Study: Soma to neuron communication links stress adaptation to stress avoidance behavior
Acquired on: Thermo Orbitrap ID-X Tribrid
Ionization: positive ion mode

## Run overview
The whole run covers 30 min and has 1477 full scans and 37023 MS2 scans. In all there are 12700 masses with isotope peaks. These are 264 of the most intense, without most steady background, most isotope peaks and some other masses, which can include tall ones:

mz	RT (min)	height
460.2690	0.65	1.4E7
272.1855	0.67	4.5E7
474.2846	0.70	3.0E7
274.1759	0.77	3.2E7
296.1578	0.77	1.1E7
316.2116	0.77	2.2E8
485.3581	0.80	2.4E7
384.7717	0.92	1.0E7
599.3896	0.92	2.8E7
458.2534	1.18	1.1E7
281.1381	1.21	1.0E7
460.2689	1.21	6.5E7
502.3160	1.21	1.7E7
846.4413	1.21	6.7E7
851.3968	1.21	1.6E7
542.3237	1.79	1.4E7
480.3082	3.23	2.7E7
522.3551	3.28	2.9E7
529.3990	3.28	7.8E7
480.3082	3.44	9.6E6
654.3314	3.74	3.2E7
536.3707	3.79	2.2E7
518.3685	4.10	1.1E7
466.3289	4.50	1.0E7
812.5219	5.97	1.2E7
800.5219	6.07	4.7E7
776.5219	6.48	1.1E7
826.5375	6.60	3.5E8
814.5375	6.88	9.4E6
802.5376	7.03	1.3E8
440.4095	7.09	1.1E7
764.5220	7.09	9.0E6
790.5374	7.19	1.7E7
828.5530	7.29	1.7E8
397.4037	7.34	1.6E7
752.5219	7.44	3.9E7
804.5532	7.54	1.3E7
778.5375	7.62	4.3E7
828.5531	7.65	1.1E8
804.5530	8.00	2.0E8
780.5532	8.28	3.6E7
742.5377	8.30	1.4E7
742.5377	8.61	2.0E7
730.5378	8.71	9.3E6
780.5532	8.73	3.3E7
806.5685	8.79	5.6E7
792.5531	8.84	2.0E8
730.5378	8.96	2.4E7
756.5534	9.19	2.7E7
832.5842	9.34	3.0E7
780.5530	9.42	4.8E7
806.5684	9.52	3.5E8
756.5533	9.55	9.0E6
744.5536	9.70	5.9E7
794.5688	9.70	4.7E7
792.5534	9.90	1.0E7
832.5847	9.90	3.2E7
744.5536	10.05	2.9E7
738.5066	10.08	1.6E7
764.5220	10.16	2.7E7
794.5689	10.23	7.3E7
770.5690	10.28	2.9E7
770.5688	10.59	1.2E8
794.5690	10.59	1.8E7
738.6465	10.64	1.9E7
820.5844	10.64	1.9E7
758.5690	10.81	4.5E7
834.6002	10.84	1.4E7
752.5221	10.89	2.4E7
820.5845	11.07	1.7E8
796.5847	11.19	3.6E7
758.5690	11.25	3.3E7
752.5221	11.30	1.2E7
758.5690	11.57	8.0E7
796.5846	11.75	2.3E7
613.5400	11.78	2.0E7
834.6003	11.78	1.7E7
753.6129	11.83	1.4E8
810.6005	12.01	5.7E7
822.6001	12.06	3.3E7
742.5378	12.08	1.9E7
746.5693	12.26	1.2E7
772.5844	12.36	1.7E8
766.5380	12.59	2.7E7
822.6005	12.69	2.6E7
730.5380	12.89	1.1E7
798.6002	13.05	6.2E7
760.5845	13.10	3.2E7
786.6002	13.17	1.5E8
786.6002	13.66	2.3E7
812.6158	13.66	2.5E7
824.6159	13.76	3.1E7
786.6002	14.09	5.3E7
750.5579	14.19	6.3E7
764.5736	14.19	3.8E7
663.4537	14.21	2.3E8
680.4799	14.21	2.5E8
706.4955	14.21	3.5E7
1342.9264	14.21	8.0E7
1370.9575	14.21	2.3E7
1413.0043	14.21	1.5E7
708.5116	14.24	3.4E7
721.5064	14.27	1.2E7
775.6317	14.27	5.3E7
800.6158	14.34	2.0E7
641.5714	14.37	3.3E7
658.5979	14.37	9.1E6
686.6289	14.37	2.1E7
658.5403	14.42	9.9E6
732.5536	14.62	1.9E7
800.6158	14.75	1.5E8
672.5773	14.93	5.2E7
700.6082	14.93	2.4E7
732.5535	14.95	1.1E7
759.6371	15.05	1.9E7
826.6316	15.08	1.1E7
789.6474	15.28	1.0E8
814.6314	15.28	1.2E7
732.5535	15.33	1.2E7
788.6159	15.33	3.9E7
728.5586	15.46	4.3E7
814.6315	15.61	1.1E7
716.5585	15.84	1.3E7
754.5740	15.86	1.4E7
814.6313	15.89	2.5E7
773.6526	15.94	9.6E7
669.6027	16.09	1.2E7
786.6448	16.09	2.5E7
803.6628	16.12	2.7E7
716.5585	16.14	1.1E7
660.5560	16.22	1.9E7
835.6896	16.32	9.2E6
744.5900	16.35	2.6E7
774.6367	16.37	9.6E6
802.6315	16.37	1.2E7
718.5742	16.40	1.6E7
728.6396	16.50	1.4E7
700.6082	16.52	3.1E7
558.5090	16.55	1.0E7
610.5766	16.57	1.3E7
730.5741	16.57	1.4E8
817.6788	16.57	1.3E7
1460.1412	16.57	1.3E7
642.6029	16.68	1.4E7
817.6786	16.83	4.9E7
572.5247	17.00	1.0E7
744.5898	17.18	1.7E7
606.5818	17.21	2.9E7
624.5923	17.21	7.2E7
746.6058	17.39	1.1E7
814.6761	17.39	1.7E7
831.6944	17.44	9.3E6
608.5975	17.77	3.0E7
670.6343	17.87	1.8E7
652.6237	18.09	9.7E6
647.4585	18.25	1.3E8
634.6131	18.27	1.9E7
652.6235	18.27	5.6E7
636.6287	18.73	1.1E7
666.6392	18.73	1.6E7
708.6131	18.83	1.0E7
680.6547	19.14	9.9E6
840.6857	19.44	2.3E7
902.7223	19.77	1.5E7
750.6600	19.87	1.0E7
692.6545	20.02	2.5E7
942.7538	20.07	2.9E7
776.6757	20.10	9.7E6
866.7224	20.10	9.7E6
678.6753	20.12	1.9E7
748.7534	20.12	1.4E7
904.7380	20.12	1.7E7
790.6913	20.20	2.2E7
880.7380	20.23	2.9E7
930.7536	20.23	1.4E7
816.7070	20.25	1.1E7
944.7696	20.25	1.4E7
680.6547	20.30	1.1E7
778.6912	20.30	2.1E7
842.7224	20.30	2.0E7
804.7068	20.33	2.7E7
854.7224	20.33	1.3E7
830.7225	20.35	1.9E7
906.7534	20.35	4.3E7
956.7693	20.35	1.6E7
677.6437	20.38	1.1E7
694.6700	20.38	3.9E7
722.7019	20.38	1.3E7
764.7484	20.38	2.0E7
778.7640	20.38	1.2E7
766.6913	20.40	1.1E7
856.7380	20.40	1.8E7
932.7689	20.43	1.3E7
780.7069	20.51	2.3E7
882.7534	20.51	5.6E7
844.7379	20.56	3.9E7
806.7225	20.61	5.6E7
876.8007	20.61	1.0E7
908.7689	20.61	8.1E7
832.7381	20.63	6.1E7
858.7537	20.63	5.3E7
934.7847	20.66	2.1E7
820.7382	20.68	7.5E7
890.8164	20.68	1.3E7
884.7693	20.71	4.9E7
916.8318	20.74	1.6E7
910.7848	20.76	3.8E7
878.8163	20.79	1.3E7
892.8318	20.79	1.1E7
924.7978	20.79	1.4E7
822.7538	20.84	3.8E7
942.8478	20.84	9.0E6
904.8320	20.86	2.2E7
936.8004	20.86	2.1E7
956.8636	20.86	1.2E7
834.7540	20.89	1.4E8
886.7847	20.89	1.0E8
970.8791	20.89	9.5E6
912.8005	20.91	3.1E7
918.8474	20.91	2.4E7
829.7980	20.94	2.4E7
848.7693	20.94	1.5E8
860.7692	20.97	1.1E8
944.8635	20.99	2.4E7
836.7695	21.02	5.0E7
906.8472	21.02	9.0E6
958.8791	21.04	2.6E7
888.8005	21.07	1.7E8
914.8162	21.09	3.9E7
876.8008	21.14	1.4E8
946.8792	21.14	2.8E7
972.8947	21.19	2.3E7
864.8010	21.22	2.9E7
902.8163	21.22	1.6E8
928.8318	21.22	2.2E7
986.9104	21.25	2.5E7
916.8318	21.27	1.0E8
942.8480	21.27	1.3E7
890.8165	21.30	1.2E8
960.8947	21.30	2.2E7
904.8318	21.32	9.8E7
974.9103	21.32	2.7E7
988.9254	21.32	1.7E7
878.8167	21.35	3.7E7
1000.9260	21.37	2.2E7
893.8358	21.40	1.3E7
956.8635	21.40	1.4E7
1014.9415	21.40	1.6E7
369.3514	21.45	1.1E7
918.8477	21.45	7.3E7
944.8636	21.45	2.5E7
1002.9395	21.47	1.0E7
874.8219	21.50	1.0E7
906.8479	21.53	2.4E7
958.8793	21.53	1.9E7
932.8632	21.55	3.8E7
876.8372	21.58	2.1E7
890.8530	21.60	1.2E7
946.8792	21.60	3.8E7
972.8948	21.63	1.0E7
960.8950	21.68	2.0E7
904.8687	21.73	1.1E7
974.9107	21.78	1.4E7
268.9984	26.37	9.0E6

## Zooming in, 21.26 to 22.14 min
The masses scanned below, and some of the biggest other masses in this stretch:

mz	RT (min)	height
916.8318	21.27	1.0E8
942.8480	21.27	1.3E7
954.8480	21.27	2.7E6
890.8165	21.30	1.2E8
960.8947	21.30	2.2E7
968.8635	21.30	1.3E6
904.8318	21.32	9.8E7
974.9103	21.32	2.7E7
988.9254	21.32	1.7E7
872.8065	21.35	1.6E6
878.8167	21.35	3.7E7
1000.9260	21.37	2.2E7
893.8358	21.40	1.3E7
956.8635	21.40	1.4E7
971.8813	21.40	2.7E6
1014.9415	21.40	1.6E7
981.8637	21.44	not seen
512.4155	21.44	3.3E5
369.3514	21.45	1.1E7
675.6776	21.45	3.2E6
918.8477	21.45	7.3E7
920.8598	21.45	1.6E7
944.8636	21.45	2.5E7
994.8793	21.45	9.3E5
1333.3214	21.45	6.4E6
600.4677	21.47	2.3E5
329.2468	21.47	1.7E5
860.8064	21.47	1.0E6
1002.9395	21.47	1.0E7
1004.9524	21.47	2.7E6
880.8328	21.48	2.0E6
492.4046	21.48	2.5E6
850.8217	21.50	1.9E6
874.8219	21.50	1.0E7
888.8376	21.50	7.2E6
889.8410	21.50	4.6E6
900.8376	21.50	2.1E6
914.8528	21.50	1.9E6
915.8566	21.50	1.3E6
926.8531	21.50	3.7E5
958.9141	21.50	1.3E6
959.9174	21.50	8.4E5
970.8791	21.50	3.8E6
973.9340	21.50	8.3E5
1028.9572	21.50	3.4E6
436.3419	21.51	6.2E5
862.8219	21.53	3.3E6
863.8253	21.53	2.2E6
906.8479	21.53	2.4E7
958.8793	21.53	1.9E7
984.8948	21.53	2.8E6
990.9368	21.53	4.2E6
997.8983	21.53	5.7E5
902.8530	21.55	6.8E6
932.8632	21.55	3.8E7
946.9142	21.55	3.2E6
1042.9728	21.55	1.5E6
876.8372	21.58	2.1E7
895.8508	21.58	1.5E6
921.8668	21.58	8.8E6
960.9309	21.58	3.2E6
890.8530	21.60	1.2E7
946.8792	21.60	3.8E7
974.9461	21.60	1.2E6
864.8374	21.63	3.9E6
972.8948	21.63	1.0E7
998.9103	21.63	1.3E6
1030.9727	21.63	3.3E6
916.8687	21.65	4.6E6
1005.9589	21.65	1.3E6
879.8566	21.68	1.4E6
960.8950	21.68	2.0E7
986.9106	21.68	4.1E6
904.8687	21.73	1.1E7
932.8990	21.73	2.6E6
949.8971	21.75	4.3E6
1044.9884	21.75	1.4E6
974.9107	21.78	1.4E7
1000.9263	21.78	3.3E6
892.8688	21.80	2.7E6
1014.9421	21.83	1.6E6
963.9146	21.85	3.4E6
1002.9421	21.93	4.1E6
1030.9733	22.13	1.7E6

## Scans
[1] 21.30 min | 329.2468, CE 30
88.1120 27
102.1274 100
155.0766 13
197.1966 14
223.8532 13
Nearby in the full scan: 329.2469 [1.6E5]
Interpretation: Small ions: 102.1274 C6H16N+, 88.1120 C5H14N+. No formula scored well. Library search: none.

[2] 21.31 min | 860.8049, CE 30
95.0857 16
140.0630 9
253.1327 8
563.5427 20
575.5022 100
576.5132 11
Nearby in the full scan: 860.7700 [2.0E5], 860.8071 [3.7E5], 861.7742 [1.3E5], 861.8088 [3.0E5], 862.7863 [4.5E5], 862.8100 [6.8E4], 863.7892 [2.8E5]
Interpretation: C55H106NO5+; most likely C55H102O5 as [M+NH4]+. No structure assigned. A better scan would help confirm this.
Peak formulas, by exact mass:
m/z 575.5022 C37H67O4+
m/z 95.0857 C7H11+

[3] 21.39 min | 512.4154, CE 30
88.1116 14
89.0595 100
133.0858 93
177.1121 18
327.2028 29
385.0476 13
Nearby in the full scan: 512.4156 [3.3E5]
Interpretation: C26H58NO8+; most likely C26H54O8 as [M+NH4]+. No structure assigned. Likely class: Organooxygen compounds.
Peak formulas, by exact mass:
m/z 177.1121 C8H17O4+
m/z 133.0858 C6H13O3+
m/z 89.0595 C4H9O2+

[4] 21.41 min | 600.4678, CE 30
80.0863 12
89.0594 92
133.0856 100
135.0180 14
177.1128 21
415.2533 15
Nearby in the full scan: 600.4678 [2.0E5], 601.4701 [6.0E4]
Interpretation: Likely Polidocanol, CCCCCCCCCCCCOCCOCCOCCOCCOCCOCCOCCOCCOCCO or a close isomer (C30H62O10, [M+NH4]+). Likely class: Organooxygen compounds.
Peak formulas, by exact mass:
m/z 415.2533 C18H39O10+
m/z 133.0856 C6H13O3+
m/z 89.0594 C4H9O2+

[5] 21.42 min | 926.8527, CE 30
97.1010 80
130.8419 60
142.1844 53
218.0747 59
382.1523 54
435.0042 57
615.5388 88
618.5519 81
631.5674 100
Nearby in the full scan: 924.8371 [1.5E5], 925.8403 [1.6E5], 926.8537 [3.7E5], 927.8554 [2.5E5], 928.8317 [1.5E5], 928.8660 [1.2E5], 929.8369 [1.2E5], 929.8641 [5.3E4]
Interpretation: Tentative composition C60H112NO5+. A better scan would help confirm this.

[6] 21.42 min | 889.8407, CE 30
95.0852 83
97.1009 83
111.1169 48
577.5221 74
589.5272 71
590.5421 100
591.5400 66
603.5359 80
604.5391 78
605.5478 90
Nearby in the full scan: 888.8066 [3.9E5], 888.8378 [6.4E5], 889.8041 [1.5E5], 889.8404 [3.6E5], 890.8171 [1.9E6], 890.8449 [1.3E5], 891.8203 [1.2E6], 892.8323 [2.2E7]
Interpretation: Composition C57H110NO5+; not identified further. What was isolated is the M+1 isotope of that ion.

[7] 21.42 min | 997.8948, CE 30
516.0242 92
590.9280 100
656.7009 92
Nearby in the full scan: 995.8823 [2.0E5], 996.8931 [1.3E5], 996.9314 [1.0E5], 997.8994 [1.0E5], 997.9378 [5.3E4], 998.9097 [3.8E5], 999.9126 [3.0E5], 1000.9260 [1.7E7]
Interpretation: Tentative composition C64H118NO6+. What was isolated is the M+1 isotope of that ion.

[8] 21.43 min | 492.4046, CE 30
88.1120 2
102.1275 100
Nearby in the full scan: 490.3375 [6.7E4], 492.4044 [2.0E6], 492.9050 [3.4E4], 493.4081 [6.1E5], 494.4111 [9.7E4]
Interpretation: Tentative composition C30H54NO4+.
Peak formulas, by exact mass:
m/z 102.1275 C6H16N+

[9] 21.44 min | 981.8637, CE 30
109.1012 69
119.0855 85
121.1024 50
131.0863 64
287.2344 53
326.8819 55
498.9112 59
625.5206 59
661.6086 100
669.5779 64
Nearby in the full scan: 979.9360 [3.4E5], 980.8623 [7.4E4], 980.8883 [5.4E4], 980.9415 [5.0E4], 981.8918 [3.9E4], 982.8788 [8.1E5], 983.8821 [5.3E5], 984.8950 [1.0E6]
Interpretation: Tentative composition C63H114NO6+. What was isolated is the M+1 isotope of that ion.

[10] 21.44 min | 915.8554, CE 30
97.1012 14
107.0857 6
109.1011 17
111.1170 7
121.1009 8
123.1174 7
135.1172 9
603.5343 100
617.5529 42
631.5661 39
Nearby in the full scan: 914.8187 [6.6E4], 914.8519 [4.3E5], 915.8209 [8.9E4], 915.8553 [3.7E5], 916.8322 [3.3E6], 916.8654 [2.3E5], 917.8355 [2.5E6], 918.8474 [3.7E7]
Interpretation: Tentative composition C59H112NO5+.

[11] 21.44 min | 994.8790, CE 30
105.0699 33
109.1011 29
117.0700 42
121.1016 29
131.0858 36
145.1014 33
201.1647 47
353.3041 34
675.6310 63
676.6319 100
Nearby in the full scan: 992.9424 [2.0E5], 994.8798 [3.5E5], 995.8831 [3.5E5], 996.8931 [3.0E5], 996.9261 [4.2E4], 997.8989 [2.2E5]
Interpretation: Composition C64H116NO6+; not identified further. Likely class: Glycerolipids.
Peak formulas, by exact mass:
m/z 675.6310 C47H81NO+•
m/z 353.3041 C22H41O3+
m/z 145.1014 C11H13+
m/z 131.0858 C10H11+
m/z 121.1016 C9H13+
m/z 117.0700 C9H9+
m/z 109.1011 C8H13+
m/z 105.0699 C8H9+

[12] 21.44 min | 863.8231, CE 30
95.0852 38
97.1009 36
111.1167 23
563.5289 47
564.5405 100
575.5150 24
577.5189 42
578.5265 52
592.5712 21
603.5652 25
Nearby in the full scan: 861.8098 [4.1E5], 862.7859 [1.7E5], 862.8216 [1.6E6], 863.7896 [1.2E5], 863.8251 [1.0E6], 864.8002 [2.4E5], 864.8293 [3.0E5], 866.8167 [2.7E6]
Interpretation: Tentative composition C55H108NO5+. What was isolated is the M+1 isotope of that ion.

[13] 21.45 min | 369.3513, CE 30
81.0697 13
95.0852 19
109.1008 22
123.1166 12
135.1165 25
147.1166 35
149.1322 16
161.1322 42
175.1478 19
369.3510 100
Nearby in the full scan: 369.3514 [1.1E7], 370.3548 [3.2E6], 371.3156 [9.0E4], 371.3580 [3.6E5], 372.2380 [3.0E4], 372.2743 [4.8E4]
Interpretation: Composition C27H45+; not identified further. Likely class: Steroids and steroid derivatives.
Peak formulas, by exact mass:
m/z 369.3510 C27H45+ precursor
m/z 175.1478 C13H19+
m/z 161.1322 C12H17+
m/z 149.1322 C11H17+
m/z 147.1166 C11H15+
m/z 135.1165 C10H15+
m/z 123.1166 C9H15+
m/z 109.1008 C8H13+
m/z 95.0852 C7H11+
m/z 81.0697 C6H9+

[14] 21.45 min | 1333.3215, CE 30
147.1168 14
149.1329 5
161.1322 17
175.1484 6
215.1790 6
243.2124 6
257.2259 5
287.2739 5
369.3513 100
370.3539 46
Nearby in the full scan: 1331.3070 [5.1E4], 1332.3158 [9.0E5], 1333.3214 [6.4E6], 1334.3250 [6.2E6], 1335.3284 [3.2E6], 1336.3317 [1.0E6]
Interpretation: Small ions: 161.1322 C12H17+, 147.1168 C11H15+. No formula scored well. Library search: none.

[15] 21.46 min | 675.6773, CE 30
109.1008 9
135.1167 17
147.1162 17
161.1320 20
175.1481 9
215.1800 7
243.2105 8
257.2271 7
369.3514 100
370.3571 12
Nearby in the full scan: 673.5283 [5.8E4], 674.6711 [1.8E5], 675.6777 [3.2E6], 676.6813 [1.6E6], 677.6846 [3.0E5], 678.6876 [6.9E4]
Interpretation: Small ions: 161.1320 C12H17+, 147.1162 C11H15+, 135.1167 C10H15+, 109.1008 C8H13+. Ranked ion formulas (unconfirmed): C44H87N2O2+ 0.26. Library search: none.

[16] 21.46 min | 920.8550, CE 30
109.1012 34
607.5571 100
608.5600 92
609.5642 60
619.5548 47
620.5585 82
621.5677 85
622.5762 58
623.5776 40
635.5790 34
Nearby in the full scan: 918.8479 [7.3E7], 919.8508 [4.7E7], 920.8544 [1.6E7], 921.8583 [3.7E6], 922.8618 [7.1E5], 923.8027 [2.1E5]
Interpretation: Tentative composition C58H112NO6+. What was isolated is the M+2 isotope of that ion.

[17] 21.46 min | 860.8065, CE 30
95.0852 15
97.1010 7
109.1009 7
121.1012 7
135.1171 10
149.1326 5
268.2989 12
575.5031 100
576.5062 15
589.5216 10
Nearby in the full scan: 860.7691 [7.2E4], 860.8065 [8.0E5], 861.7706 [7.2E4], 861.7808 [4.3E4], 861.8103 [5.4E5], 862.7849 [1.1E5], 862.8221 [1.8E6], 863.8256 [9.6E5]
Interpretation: C55H106NO5+; most likely C55H102O5 as [M+NH4]+. No structure assigned.
Peak formulas, by exact mass:
m/z 575.5031 C37H67O4+
m/z 268.2989 C18H38N+
m/z 149.1326 C11H17+
m/z 135.1171 C10H15+
m/z 121.1012 C9H13+
m/z 109.1009 C8H13+
m/z 97.1010 C7H13+
m/z 95.0852 C7H11+

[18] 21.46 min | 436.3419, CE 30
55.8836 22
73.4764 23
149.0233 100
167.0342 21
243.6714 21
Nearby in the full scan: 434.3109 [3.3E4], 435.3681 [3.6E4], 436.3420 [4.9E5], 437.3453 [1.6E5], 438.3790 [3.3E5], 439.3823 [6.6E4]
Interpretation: C26H46NO4+; most likely C26H42O4 as [M+NH4]+. No structure assigned. Likely class: Benzene and substituted derivatives.
Peak formulas, by exact mass:
m/z 167.0342 C8H7O4+
m/z 149.0233 C8H5O3+
Chance of each structure for C26H42O4 [M+NH4]+:
Dinonyl phthalate, CCCCCCCCCOC(=O)c1ccccc1C(=O)OCCCCCCCCC (0.10)
bis(2-ethylheptyl) benzene-1,2-dicarboxylate, CCCCCC(CC)COC(=O)c1ccccc1C(=O)OCC(CC)CCCCC (0.05)
Di(2,6-dimethyl-4-heptyl) phthalate, CC(C)CC(CC(C)C)OC(=O)c1ccccc1C(=O)OC(CC(C)C)CC(C)C (0.05)
dinonan-2-yl benzene-1,3-dicarboxylate, CCCCCCCC(C)OC(=O)c1cccc(C(=O)OC(C)CCCCCCC)c1 (0.04)
something else (0.76)

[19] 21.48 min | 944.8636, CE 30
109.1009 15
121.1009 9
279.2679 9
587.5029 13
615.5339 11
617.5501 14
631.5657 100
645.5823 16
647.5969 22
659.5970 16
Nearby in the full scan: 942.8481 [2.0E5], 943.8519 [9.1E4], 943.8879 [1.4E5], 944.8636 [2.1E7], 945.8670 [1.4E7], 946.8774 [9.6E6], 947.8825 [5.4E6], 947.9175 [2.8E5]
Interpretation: Level 3: TG 57:3 | C60H110O6 | [M+NH4]+.
Peak formulas, by exact mass:
m/z 659.5970 C43H79O4+
m/z 647.5969 C42H79O4+
m/z 645.5823 C42H77O4+
m/z 631.5657 C41H75O4+
m/z 617.5501 C40H73O4+
m/z 615.5339 C40H71O4+
m/z 587.5029 C38H67O4+
m/z 279.2679 C19H35O+
m/z 121.1009 C9H13+
m/z 109.1009 C8H13+

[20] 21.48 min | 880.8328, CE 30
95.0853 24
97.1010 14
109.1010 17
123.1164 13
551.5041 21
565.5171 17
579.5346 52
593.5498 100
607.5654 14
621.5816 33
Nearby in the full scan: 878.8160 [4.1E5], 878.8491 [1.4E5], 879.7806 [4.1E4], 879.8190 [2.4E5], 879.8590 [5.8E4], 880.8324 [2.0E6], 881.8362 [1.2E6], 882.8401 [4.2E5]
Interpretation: Level 3: TG 52:0 | C55H106O6 | [M+NH4]+.
Peak formulas, by exact mass:
m/z 621.5816 C40H77O4+
m/z 607.5654 C39H75O4+
m/z 593.5498 C38H73O4+
m/z 579.5346 C37H71O4+
m/z 565.5171 C36H69O4+
m/z 123.1164 C9H15+
m/z 109.1010 C8H13+
m/z 97.1010 C7H13+
m/z 95.0853 C7H11+

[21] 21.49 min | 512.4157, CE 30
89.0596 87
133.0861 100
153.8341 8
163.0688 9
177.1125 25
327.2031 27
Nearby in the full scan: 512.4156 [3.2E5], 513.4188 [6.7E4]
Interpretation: C26H58NO8+; most likely C26H54O8 as [M+NH4]+. No structure assigned. Likely class: Organooxygen compounds.
Peak formulas, by exact mass:
m/z 177.1125 C8H17O4+
m/z 133.0861 C6H13O3+
m/z 89.0596 C4H9O2+

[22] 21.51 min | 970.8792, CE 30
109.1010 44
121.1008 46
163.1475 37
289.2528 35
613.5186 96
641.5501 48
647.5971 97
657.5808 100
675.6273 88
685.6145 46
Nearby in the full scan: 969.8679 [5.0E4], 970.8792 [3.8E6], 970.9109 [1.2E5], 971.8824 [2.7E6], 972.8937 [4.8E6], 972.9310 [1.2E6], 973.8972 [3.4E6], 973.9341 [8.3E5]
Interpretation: Composition C62H116NO6+; not identified further. Likely class: Glycerolipids.
Peak formulas, by exact mass:
m/z 675.6273 C44H83O4+
m/z 657.5808 C43H77O4+
m/z 647.5971 C42H79O4+
m/z 641.5501 C42H73O4+
m/z 613.5186 C40H69O4+
m/z 289.2528 C20H33O+
m/z 163.1475 C12H19+
m/z 121.1008 C9H13+
m/z 109.1010 C8H13+

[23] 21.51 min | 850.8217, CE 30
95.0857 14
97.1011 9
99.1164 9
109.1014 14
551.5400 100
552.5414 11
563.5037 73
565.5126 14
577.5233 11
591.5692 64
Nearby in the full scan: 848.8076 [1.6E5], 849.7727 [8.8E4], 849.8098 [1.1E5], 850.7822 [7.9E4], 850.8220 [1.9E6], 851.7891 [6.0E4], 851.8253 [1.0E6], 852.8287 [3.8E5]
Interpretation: Tentative composition C54H108NO5+.
Peak formulas, by exact mass:
m/z 591.5692 C39H75O3+
m/z 551.5400 C36H71O3+
m/z 109.1014 C8H13+
m/z 99.1164 C7H15+
m/z 97.1011 C7H13+
m/z 95.0857 C7H11+

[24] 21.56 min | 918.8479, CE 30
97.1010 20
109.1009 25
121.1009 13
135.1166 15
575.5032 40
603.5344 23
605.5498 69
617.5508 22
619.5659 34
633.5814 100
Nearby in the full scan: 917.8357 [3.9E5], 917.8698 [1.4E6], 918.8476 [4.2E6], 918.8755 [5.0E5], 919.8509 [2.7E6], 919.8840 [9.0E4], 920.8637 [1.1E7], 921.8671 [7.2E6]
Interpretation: Level 3: TG 55:2 | C58H108O6 | [M+NH4]+.
Peak formulas, by exact mass:
m/z 633.5814 C41H77O4+
m/z 619.5659 C40H75O4+
m/z 617.5508 C40H73O4+
m/z 605.5498 C39H73O4+
m/z 603.5344 C39H71O4+
m/z 575.5032 C37H67O4+
m/z 135.1166 C10H15+
m/z 121.1009 C9H13+
m/z 109.1009 C8H13+
m/z 97.1010 C7H13+

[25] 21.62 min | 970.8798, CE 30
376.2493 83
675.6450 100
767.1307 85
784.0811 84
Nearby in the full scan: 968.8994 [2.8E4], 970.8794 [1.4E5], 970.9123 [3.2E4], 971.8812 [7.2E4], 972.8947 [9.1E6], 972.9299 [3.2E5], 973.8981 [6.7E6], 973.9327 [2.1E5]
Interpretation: Tentative composition C62H116NO6+.

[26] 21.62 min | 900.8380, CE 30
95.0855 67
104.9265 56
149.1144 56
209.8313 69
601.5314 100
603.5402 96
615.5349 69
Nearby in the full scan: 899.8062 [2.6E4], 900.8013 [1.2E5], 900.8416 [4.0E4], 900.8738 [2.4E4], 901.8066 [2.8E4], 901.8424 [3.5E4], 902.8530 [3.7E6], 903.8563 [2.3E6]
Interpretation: Tentative composition C58H110NO5+. A better scan would help confirm this. Some main peaks are unassigned, so the spectrum may be mixed. The spectrum may be mixed.

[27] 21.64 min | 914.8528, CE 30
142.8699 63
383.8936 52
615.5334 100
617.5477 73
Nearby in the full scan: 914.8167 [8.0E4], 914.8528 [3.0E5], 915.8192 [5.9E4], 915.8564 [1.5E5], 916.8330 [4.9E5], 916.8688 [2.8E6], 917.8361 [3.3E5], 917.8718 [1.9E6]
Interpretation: Tentative composition C59H112NO5+.
Peak formulas, by exact mass:
m/z 617.5477 C40H73O4+
m/z 615.5334 C40H71O4+

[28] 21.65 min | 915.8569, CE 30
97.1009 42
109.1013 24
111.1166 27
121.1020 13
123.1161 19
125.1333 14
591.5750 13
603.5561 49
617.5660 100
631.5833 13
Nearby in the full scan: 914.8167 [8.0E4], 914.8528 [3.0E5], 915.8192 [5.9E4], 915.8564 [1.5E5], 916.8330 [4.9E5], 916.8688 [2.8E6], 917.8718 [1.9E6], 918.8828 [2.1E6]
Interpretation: Tentative composition C59H112NO5+. What was isolated is the M+1 isotope of that ion.

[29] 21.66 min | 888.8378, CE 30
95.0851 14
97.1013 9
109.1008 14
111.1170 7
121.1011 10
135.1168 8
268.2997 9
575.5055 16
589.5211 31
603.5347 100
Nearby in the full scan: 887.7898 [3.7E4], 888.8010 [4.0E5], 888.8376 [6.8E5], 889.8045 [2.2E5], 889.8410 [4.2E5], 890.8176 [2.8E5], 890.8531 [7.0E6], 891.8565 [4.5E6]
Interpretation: Tentative composition C57H110NO5+.
Peak formulas, by exact mass:
m/z 603.5347 C39H71O4+
m/z 268.2997 C18H38N+
m/z 135.1168 C10H15+
m/z 121.1011 C9H13+
m/z 111.1170 C8H15+
m/z 109.1008 C8H13+
m/z 97.1013 C7H13+
m/z 95.0851 C7H11+

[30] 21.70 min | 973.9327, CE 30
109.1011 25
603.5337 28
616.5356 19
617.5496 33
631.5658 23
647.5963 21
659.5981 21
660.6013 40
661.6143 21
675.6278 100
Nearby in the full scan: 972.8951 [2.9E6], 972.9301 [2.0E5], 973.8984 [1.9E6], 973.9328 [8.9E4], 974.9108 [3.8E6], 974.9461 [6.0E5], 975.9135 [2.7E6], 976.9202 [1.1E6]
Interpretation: Small ions: 109.1011 C8H13+. No formula scored well. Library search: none. The spectrum may be mixed.

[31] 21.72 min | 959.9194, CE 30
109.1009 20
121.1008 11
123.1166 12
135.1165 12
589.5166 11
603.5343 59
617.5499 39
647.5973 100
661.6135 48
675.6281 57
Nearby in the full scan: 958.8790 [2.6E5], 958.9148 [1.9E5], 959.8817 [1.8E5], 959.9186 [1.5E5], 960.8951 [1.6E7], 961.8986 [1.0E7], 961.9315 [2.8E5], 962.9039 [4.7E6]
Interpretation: Small ions: 135.1165 C10H15+, 123.1166 C9H15+, 121.1008 C9H13+, 109.1009 C8H13+. No formula scored well. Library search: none. The spectrum may be mixed.

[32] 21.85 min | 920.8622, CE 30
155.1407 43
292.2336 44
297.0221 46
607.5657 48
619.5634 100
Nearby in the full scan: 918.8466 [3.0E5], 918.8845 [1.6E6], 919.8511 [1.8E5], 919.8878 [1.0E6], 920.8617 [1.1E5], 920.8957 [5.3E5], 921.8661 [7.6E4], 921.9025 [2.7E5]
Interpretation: Tentative composition C58H114NO6+. The spectrum may be mixed.
Peak formulas, by exact mass:
m/z 619.5634 C40H75O4+
m/z 607.5657 C39H75O4+

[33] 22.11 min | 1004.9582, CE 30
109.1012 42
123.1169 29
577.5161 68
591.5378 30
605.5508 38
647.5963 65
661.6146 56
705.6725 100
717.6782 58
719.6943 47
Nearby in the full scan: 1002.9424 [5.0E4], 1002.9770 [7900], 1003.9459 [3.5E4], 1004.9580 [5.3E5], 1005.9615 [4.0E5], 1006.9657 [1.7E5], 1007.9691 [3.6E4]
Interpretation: [M+NH4]+ of TG 61:1, C64H122O6 (rule-based lipid annotation). Only the total of carbons and double bonds is known.
Peak formulas, by exact mass:
m/z 705.6725 C46H89O4+
m/z 647.5963 C42H79O4+
m/z 605.5508 C39H73O4+
m/z 123.1169 C9H15+
m/z 109.1012 C8H13+

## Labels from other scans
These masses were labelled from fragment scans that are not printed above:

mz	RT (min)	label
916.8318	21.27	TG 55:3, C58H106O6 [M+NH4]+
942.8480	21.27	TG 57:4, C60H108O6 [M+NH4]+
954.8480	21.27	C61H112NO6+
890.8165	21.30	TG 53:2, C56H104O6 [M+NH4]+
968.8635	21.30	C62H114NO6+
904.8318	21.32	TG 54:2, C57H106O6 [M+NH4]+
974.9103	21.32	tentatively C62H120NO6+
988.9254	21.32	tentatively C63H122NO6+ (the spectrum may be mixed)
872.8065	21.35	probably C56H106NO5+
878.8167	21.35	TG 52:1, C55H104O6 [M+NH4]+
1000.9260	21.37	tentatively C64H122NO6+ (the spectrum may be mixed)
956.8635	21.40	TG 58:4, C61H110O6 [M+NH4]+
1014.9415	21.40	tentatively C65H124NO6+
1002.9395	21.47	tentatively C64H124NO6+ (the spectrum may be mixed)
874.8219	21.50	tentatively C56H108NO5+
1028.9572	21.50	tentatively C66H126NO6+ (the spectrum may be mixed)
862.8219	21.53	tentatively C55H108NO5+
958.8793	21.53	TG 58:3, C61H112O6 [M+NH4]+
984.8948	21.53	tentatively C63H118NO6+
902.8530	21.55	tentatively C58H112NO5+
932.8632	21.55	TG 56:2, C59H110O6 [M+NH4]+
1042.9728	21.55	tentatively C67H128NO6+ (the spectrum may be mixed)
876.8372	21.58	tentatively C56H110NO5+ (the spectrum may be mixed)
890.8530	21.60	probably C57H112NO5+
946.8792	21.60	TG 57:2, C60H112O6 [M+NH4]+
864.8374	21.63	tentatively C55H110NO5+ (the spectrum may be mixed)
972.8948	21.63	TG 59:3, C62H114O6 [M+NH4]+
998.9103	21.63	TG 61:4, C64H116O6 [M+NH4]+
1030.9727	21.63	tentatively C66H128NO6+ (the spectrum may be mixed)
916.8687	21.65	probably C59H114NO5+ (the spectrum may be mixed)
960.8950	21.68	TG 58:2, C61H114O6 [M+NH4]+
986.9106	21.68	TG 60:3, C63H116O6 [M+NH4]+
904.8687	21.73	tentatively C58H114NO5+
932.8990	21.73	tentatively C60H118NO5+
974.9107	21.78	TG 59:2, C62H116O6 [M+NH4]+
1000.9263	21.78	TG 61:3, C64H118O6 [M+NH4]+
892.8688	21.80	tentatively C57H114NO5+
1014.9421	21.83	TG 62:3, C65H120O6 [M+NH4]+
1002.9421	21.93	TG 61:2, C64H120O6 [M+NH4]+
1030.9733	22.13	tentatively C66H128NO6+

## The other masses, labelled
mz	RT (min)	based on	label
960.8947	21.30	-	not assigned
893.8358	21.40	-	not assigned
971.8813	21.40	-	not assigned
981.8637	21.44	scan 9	perhaps an isotope peak of C63H114NO6+ (not in the survey scan, so doubtful)
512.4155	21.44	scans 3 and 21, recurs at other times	probably C26H54O8 [M+NH4]+ (perhaps background, or a peak's tail)
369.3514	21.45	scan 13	C27H45+
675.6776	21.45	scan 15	not assigned
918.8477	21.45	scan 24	TG 55:2, C58H108O6 [M+NH4]+
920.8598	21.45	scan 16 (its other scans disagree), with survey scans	probably an isotope peak of 918.8477
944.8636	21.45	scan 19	TG 57:3, C60H110O6 [M+NH4]+
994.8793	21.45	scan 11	C64H116NO6+
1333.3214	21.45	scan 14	not assigned
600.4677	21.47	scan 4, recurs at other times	likely Polidocanol or an isomer, C30H62O10 [M+NH4]+, usually a lab contaminant (perhaps background, or a peak's tail)
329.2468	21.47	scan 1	not assigned
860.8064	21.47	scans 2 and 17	probably C55H102O5 [M+NH4]+
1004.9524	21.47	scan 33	TG 61:1, C64H122O6 [M+NH4]+
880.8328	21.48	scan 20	TG 52:0, C55H106O6 [M+NH4]+
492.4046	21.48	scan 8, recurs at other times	tentatively C30H54NO4+ (perhaps background, or a peak's tail)
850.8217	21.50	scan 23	tentatively C54H108NO5+
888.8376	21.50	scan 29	tentatively C57H110NO5+
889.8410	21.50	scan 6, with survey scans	probably an isotope peak of 888.8376
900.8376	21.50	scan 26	tentatively C58H110NO5+ (the spectrum may be mixed)
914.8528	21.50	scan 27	tentatively C59H112NO5+
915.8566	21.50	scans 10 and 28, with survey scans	probably an isotope peak of 914.8528
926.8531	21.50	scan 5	tentatively C60H112NO5+
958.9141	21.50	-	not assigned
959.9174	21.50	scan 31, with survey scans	probably an isotope peak of 958.9141
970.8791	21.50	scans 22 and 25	C62H116NO6+
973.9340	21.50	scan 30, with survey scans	probably an isotope peak of 972.9307
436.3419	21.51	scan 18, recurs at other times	probably C26H42O4 [M+NH4]+ (perhaps background, or a peak's tail)
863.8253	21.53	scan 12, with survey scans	probably an isotope peak of 862.8219
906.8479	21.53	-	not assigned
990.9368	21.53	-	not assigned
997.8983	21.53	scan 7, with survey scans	probably an isotope peak of 996.8943
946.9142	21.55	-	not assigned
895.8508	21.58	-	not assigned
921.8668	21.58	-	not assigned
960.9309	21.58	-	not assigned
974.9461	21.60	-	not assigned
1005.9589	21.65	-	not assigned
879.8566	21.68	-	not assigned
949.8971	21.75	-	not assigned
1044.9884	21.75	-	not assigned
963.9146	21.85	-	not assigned